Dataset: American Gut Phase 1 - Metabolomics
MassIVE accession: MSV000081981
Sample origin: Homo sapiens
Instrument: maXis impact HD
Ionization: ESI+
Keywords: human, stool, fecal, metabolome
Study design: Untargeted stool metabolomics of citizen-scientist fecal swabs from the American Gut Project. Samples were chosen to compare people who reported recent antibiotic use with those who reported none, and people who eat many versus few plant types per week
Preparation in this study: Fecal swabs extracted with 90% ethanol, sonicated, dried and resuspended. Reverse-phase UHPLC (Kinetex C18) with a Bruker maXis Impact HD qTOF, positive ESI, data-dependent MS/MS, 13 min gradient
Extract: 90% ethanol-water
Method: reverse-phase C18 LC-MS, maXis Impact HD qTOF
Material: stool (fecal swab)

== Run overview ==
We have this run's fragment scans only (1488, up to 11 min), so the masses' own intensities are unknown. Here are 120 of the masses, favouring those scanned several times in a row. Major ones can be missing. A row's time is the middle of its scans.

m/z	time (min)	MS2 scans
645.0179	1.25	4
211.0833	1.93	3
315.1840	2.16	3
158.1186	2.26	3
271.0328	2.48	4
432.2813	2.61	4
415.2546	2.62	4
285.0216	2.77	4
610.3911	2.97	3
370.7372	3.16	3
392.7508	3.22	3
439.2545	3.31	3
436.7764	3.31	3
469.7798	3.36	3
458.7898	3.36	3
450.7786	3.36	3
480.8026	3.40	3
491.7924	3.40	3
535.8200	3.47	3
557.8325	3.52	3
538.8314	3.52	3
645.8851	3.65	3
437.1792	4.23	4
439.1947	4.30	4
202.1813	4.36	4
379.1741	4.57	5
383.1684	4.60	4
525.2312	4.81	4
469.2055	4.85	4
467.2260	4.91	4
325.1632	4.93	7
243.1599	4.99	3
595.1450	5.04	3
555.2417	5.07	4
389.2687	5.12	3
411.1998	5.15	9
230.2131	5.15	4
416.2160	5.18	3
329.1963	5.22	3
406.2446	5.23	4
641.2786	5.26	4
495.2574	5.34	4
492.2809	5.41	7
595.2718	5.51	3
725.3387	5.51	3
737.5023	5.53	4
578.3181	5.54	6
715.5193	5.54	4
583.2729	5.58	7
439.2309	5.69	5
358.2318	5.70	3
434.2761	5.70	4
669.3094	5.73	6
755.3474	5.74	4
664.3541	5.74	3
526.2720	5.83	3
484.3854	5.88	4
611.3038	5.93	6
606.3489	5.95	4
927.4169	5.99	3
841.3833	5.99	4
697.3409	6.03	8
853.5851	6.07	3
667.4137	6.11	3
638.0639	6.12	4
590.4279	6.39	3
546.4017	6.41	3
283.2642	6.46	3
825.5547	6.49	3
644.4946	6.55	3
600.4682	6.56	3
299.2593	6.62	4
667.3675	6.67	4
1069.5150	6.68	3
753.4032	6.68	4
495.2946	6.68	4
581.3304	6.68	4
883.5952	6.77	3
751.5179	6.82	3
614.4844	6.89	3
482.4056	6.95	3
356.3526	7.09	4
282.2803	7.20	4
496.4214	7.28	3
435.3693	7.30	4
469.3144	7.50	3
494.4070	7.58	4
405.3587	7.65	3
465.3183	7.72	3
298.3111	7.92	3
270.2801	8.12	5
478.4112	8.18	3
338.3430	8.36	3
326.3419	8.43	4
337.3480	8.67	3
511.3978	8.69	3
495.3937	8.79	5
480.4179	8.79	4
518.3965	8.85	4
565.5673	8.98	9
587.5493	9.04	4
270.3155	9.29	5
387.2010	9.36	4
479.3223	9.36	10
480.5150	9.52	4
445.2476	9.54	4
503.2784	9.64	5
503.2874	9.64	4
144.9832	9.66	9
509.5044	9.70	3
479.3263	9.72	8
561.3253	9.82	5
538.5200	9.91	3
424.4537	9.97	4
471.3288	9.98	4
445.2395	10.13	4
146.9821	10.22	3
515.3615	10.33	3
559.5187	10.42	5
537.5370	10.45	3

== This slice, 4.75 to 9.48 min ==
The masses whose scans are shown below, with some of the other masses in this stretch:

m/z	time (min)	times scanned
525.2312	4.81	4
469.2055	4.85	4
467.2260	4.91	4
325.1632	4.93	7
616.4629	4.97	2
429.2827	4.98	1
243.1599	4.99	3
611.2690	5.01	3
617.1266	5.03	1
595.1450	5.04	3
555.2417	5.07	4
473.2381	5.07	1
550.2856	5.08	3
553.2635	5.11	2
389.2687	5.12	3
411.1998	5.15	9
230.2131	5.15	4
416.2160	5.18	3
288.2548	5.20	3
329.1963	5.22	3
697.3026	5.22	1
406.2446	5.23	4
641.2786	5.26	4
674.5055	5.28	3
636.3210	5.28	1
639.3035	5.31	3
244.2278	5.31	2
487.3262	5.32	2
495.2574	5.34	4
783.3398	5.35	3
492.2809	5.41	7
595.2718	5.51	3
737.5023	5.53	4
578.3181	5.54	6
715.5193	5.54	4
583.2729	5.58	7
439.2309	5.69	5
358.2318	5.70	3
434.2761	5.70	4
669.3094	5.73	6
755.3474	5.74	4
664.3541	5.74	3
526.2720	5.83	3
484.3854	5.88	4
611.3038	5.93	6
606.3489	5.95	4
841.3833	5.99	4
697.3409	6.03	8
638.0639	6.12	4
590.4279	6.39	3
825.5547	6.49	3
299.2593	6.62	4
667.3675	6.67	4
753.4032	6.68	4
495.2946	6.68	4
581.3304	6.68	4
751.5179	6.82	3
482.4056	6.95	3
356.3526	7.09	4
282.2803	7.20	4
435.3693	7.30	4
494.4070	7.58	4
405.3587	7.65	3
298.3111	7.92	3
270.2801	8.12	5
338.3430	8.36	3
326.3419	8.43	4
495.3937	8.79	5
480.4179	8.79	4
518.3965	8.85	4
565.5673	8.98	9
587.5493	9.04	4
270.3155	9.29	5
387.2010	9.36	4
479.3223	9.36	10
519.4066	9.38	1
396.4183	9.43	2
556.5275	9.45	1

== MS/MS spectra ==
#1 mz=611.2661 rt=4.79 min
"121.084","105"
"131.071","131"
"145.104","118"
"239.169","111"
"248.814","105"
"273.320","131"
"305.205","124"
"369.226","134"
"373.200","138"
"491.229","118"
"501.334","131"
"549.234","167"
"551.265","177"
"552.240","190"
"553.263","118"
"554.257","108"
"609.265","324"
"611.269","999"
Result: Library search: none. Formula: undetermined. Fragments with one fitting formula: 131.071 C6H11O3+.

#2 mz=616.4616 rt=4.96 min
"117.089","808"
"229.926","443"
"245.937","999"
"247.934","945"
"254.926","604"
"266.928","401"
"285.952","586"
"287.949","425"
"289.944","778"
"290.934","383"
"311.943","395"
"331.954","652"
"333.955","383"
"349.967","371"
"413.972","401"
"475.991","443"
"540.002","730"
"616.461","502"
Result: Best ion formula, uncertain: C30H66NO11+. This scan alone may not settle the call. Much of the strong signal is not assigned to this ion.

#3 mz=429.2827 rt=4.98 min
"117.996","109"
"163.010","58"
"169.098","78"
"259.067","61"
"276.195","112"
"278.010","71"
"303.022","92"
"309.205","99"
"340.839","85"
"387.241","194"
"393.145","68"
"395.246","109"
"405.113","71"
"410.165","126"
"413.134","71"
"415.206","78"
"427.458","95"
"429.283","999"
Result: Best ion formula, uncertain: C26H38NO4+. The selected precursor is its M+1 isotope peak.

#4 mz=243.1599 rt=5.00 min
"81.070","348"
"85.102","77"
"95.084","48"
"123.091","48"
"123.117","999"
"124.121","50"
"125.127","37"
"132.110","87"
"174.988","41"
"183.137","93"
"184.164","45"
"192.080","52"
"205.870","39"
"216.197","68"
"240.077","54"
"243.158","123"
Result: C13H23O4+; most likely C13H22O4 as [M+H]+. No structure assigned. This scan alone may not settle the call. Estimated probability 0.88.
Assigned peaks:
243.158 precursor
183.137 C11H19O2+ (C2H4O2 lost)
123.117 C9H15+
85.102 C6H13+
81.070 C6H9+

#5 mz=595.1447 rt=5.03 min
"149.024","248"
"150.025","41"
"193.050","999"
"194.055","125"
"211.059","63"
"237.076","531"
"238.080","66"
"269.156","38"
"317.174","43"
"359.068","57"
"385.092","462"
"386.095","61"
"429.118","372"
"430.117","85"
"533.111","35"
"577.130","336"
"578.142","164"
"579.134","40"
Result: Tentatively O=C(O)c1ccc(C(=O)OCCOC(=O)c2ccc(C(=O)OCCOC(=O)c3ccc(C(=O)OCCO)cc3)cc2)cc1 (C30H26O13, [M+H]+). Estimated probability 0.60.
Assigned peaks:
578.142 C30H26O12+•
577.130 C30H25O12+ (H2O lost)
429.118 C22H21O9+
385.092 C20H17O8+
237.076 C12H13O5+
211.059 C10H11O5+
193.050 C10H9O4+
Ranked candidates for C30H26O13 [M+H]+:
O=C(O)c1ccc(C(=O)OCCOC(=O)c2ccc(C(=O)OCCOC(=O)c3ccc(C(=O)OCCO)cc3)cc2)cc1: 0.60
other: 0.40

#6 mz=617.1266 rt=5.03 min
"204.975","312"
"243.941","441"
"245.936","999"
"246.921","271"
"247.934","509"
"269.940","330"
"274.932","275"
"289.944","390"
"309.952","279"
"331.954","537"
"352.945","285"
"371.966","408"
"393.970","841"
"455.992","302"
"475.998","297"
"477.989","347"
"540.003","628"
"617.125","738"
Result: Appears at about the same time as scan 5, and the two masses fit one molecule, C30H26O13, as [M+H]+ there and [M+Na]+ here. The ion is then C30H26NaO13+.

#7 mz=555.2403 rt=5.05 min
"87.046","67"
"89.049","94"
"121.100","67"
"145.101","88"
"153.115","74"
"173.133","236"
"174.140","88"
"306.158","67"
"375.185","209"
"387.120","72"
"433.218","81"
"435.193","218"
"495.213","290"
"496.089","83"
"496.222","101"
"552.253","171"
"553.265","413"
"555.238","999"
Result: Best ion formula, uncertain: C25H40NaO12+. This scan alone may not settle the call.

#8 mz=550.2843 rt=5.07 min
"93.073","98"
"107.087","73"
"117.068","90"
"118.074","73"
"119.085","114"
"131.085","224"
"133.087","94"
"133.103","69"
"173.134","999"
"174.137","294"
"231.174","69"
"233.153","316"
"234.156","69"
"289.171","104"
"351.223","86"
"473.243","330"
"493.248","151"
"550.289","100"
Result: Best ion formula, uncertain: C25H44NO12+. This scan alone may not settle the call. Much of the strong signal is not assigned to this ion.

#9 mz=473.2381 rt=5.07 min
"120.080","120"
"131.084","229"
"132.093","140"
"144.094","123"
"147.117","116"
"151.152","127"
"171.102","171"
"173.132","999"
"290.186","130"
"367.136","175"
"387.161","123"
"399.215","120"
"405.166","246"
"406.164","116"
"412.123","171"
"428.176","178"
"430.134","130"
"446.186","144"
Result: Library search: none. Formula: undetermined. Fragments with one fitting formula: 173.132 C13H17+, 171.102 C9H15O3+, 147.117 C11H15+.

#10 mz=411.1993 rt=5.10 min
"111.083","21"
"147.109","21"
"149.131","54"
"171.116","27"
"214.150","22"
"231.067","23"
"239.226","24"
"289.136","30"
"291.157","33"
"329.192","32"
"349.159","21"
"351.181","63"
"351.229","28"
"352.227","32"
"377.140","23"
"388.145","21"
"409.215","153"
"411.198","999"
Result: Best ion formula, uncertain: C19H32NaO8+. This scan alone may not settle the call.

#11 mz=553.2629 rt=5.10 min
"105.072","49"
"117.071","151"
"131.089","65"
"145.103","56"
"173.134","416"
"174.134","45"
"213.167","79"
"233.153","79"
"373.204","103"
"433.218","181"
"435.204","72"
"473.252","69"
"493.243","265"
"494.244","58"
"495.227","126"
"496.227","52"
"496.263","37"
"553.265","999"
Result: Best ion formula, uncertain: C26H42NaO11+. This scan alone may not settle the call.

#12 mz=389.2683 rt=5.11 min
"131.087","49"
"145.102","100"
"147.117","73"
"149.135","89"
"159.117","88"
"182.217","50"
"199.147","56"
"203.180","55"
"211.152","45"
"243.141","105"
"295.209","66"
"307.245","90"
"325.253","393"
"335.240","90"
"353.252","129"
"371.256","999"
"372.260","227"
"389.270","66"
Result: The ion is C24H37O4+. This scan alone may not settle the call. Estimated probability 0.96.
Assigned peaks:
389.270 precursor
371.256 C24H35O3+ (H2O lost)
325.253 C23H33O+ (CH2O2 + H2O lost)
203.180 C15H23+
199.147 C15H19+
159.117 C12H15+
147.117 C11H15+
145.102 C11H13+
Ranked candidates for C24H36O4 [M+H]+:
3,12-Diketocholanic acid, CC(CCC(=O)O)C1CCC2C3CCC4CC(=O)CCC4(C)C3CC(=O)C12C: 0.22
other: 0.78

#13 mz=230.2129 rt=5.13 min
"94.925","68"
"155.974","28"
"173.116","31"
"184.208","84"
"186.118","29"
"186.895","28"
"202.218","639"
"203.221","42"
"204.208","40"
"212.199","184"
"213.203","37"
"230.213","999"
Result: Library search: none. Formula: undetermined. Losses from the precursor: CO to 202.218, CH2O2 to 184.208.

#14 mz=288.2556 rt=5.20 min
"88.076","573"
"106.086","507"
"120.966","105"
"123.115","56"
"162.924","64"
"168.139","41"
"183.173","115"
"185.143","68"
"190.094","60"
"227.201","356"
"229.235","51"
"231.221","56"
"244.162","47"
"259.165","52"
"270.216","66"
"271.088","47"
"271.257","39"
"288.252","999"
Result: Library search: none. Formula: undetermined. Fragments with one fitting formula: 88.076 C4H10NO+.

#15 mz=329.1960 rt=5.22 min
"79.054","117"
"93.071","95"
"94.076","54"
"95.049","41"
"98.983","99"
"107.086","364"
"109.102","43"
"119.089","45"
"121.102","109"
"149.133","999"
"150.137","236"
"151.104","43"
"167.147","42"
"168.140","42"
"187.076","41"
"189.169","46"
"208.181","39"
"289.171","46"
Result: The ion is C17H29O6+. This scan alone may not settle the call. Estimated probability 0.91.
Assigned peaks:
149.133 C11H17+
107.086 C8H11+
95.049 C6H7O+
79.054 C6H7+

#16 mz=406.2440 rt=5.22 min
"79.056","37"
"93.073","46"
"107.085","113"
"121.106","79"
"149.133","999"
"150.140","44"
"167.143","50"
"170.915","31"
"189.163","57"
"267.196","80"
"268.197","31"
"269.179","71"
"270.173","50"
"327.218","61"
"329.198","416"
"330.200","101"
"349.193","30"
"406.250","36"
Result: Best ion formula, uncertain: C19H36NO8+. This scan alone may not settle the call. Estimated probability 0.83.
Assigned peaks:
267.196 C16H27O3+
189.163 C14H21+
167.143 C11H19O+
149.133 C11H17+
107.085 C8H11+

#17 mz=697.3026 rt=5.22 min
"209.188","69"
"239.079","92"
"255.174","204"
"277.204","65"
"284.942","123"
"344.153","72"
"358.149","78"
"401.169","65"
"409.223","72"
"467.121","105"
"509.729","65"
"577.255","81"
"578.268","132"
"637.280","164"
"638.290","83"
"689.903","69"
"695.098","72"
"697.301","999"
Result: Best ion formula, uncertain: C32H50NaO15+. This scan alone may not settle the call. Estimated probability 0.79.
Assigned peaks:
697.301 precursor
637.280 C30H46NaO13+ (C2H4O2 lost)
409.223 C22H33O7+
255.174 C18H23O+
209.188 C12H26NaO+

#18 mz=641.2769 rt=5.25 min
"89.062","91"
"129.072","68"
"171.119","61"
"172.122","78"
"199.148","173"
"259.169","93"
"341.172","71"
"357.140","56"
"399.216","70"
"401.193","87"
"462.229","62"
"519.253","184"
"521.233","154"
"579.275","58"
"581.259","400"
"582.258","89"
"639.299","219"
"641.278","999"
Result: Best ion formula, uncertain: C29H46NaO14+. This scan alone may not settle the call. Estimated probability 0.70.
Assigned peaks:
641.278 precursor
579.275 C28H44NaO11+ (CH2O3 lost)
521.233 C25H38NaO10+
519.253 C26H40NaO9+
401.193 C21H30NaO6+
399.216 C22H32NaO5+
357.140 C13H25O11+
259.169 C17H23O2+
199.148 C15H19+

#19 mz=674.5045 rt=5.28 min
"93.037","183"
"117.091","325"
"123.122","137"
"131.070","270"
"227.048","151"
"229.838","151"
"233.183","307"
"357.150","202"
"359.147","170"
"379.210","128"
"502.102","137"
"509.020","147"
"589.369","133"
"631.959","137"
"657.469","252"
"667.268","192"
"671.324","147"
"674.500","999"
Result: Best ion formula, uncertain: C33H72NO12+. This scan alone may not settle the call.

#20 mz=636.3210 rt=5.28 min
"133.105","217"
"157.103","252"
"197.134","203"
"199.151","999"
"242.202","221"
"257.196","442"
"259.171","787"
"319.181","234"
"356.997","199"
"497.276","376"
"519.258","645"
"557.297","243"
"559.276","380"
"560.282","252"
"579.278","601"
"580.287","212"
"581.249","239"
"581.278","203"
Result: Best ion formula, uncertain: C29H50NO14+. This ion alone may not settle the call.

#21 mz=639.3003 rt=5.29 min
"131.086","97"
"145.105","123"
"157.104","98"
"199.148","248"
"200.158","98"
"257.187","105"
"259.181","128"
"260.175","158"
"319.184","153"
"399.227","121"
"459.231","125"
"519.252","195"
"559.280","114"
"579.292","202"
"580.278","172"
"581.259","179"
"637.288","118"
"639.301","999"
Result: Best ion formula, uncertain: C30H48NaO13+. This scan alone may not settle the call.

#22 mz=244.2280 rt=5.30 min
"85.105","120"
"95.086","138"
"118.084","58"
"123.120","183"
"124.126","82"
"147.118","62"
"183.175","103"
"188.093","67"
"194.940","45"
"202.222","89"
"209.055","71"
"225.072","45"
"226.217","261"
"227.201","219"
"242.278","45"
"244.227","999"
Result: Likely N-lauroylethanolamine, CCCCCCCCCCCC(=O)NCCO or a close isomer (C14H29NO2, [M+H]+).

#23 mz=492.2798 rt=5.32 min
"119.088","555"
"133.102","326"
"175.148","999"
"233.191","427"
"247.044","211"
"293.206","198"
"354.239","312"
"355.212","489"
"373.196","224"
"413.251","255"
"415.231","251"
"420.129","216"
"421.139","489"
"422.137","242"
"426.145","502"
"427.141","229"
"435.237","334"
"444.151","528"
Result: The ion is C23H42NO10+. This scan alone may not settle the call. Much of the strong signal is not assigned to this ion.

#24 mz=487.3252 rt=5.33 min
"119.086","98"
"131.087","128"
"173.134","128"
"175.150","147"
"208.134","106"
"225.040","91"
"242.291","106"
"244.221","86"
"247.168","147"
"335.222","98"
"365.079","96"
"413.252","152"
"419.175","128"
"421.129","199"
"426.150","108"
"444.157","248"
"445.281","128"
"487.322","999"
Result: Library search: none. Formula: undetermined. Fragments with one fitting formula: 119.086 C9H11+.

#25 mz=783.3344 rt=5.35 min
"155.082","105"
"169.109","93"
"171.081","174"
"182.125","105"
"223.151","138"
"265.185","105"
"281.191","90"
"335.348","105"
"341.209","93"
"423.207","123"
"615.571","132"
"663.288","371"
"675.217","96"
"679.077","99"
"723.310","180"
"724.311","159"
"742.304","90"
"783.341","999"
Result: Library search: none. Formula: undetermined. Losses from the precursor: C2H4O2 to 723.310.

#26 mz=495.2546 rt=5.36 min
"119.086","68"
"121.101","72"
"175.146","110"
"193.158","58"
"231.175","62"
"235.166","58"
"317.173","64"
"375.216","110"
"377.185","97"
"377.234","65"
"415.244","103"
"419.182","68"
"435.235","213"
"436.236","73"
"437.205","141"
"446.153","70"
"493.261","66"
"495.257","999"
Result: Best ion formula, uncertain: C24H40NaO9+. This scan alone may not settle the call.

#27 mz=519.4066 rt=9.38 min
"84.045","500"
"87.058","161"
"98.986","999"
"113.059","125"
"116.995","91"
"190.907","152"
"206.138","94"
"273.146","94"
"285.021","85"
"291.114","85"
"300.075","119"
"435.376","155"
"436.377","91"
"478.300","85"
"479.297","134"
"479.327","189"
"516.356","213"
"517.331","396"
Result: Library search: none. Formula: undetermined. Fragments with one fitting formula: 84.045 C4H6NO+. Possible markers: 84.045 (glutamate or glutamine fragment).

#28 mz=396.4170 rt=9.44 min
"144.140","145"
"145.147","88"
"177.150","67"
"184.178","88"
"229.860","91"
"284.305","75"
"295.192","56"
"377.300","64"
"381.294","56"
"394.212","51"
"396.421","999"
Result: Best ion formula, uncertain: C26H54NO+. This scan alone may not settle the call.

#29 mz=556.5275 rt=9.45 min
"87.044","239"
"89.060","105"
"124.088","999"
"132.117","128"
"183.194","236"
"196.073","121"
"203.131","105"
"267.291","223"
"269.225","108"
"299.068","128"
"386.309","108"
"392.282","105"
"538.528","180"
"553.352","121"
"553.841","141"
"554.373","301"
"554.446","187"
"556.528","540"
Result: The ion is C34H70NO4+. This scan alone may not settle the call.

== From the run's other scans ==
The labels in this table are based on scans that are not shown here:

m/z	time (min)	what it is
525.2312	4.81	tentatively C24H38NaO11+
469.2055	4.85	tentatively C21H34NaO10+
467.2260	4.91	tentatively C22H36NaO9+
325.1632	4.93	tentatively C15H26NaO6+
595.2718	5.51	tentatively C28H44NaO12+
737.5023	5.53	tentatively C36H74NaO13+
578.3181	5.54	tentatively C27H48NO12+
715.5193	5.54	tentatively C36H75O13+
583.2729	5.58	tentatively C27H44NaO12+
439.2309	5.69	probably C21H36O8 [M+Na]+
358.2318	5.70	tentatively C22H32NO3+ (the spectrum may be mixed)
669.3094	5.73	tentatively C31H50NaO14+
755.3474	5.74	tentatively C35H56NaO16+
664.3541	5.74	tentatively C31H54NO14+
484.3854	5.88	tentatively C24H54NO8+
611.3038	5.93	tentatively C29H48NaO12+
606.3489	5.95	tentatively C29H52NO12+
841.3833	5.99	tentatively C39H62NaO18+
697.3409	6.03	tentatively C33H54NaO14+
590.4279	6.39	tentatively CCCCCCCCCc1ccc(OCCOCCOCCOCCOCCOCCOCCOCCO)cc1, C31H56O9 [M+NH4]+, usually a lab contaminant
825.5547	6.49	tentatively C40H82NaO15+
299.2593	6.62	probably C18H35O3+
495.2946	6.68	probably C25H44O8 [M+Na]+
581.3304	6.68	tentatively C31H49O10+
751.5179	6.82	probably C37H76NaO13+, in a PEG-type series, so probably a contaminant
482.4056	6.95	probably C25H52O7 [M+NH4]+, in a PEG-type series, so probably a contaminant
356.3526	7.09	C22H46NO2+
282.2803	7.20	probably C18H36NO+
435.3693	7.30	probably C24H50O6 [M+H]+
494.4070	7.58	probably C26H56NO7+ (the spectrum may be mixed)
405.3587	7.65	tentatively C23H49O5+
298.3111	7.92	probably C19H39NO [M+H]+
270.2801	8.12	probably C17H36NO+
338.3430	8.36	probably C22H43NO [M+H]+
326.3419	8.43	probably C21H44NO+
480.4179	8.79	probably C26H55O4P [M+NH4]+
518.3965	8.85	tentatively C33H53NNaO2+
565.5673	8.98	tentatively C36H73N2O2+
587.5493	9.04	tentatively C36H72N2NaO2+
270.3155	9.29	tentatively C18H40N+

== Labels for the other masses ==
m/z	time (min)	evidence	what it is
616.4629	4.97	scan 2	tentatively C30H66NO11+ (the spectrum may be mixed)
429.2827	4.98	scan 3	perhaps an isotope peak of C26H38NO4+
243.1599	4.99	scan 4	probably C13H22O4 [M+H]+
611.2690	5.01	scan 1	unknown
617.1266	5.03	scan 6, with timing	probably [M+Na]+ of the molecule that gives 595.1450 (C30H26O13), usually a lab contaminant
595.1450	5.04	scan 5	tentatively O=C(O)c1ccc(C(=O)OCCOC(=O)c2ccc(C(=O)OCCOC(=O)c3ccc(C(=O)OCCO)cc3)cc2)cc1, C30H26O13 [M+H]+, usually a lab contaminant
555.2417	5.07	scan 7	tentatively C25H40NaO12+
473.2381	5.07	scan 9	unknown
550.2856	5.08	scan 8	tentatively C25H44NO12+ (the spectrum may be mixed)
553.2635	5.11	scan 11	tentatively C26H42NaO11+
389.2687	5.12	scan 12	probably C24H37O4+
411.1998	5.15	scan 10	tentatively C19H32NaO8+
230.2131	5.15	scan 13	unknown
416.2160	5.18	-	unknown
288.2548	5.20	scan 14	unknown
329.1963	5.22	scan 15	probably C17H29O6+
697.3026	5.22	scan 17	tentatively C32H50NaO15+
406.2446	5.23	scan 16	tentatively C19H36NO8+
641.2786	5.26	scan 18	tentatively C29H46NaO14+
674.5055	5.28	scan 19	tentatively C33H72NO12+
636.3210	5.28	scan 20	tentatively C29H50NO14+
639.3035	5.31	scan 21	tentatively C30H48NaO13+
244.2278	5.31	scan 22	likely N-lauroylethanolamine or an isomer, C14H29NO2 [M+H]+
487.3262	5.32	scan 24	unknown
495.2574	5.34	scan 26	tentatively C24H40NaO9+
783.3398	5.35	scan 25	unknown
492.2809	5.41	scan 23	probably C23H42NO10+ (the spectrum may be mixed)
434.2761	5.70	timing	probably [M+NH4]+ of the molecule that gives 439.2309 (C21H36O8)
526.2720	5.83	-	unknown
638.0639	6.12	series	probably a PEG-type polymer or detergent, in a series 44.026 Da apart in neutral mass
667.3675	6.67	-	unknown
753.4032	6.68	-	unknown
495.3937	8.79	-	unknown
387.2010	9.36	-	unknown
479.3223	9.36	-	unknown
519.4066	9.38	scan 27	unknown
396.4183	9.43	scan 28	tentatively C26H54NO+
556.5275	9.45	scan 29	probably C34H70NO4+

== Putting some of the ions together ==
- At 5.04 min, 2 masses probably come from one molecule, tentatively O=C(O)c1ccc(C(=O)OCCOC(=O)c2ccc(C(=O)OCCOC(=O)c3ccc(C(=O)OCCO)cc3)cc2)cc1 (C30H26O13), usually a lab contaminant: 595.1450 [M+H]+ and 617.1266 [M+Na]+.
- At 5.69 min, 2 masses probably come from one molecule, C21H36O8: 439.2309 [M+Na]+ and 434.2761 [M+NH4]+.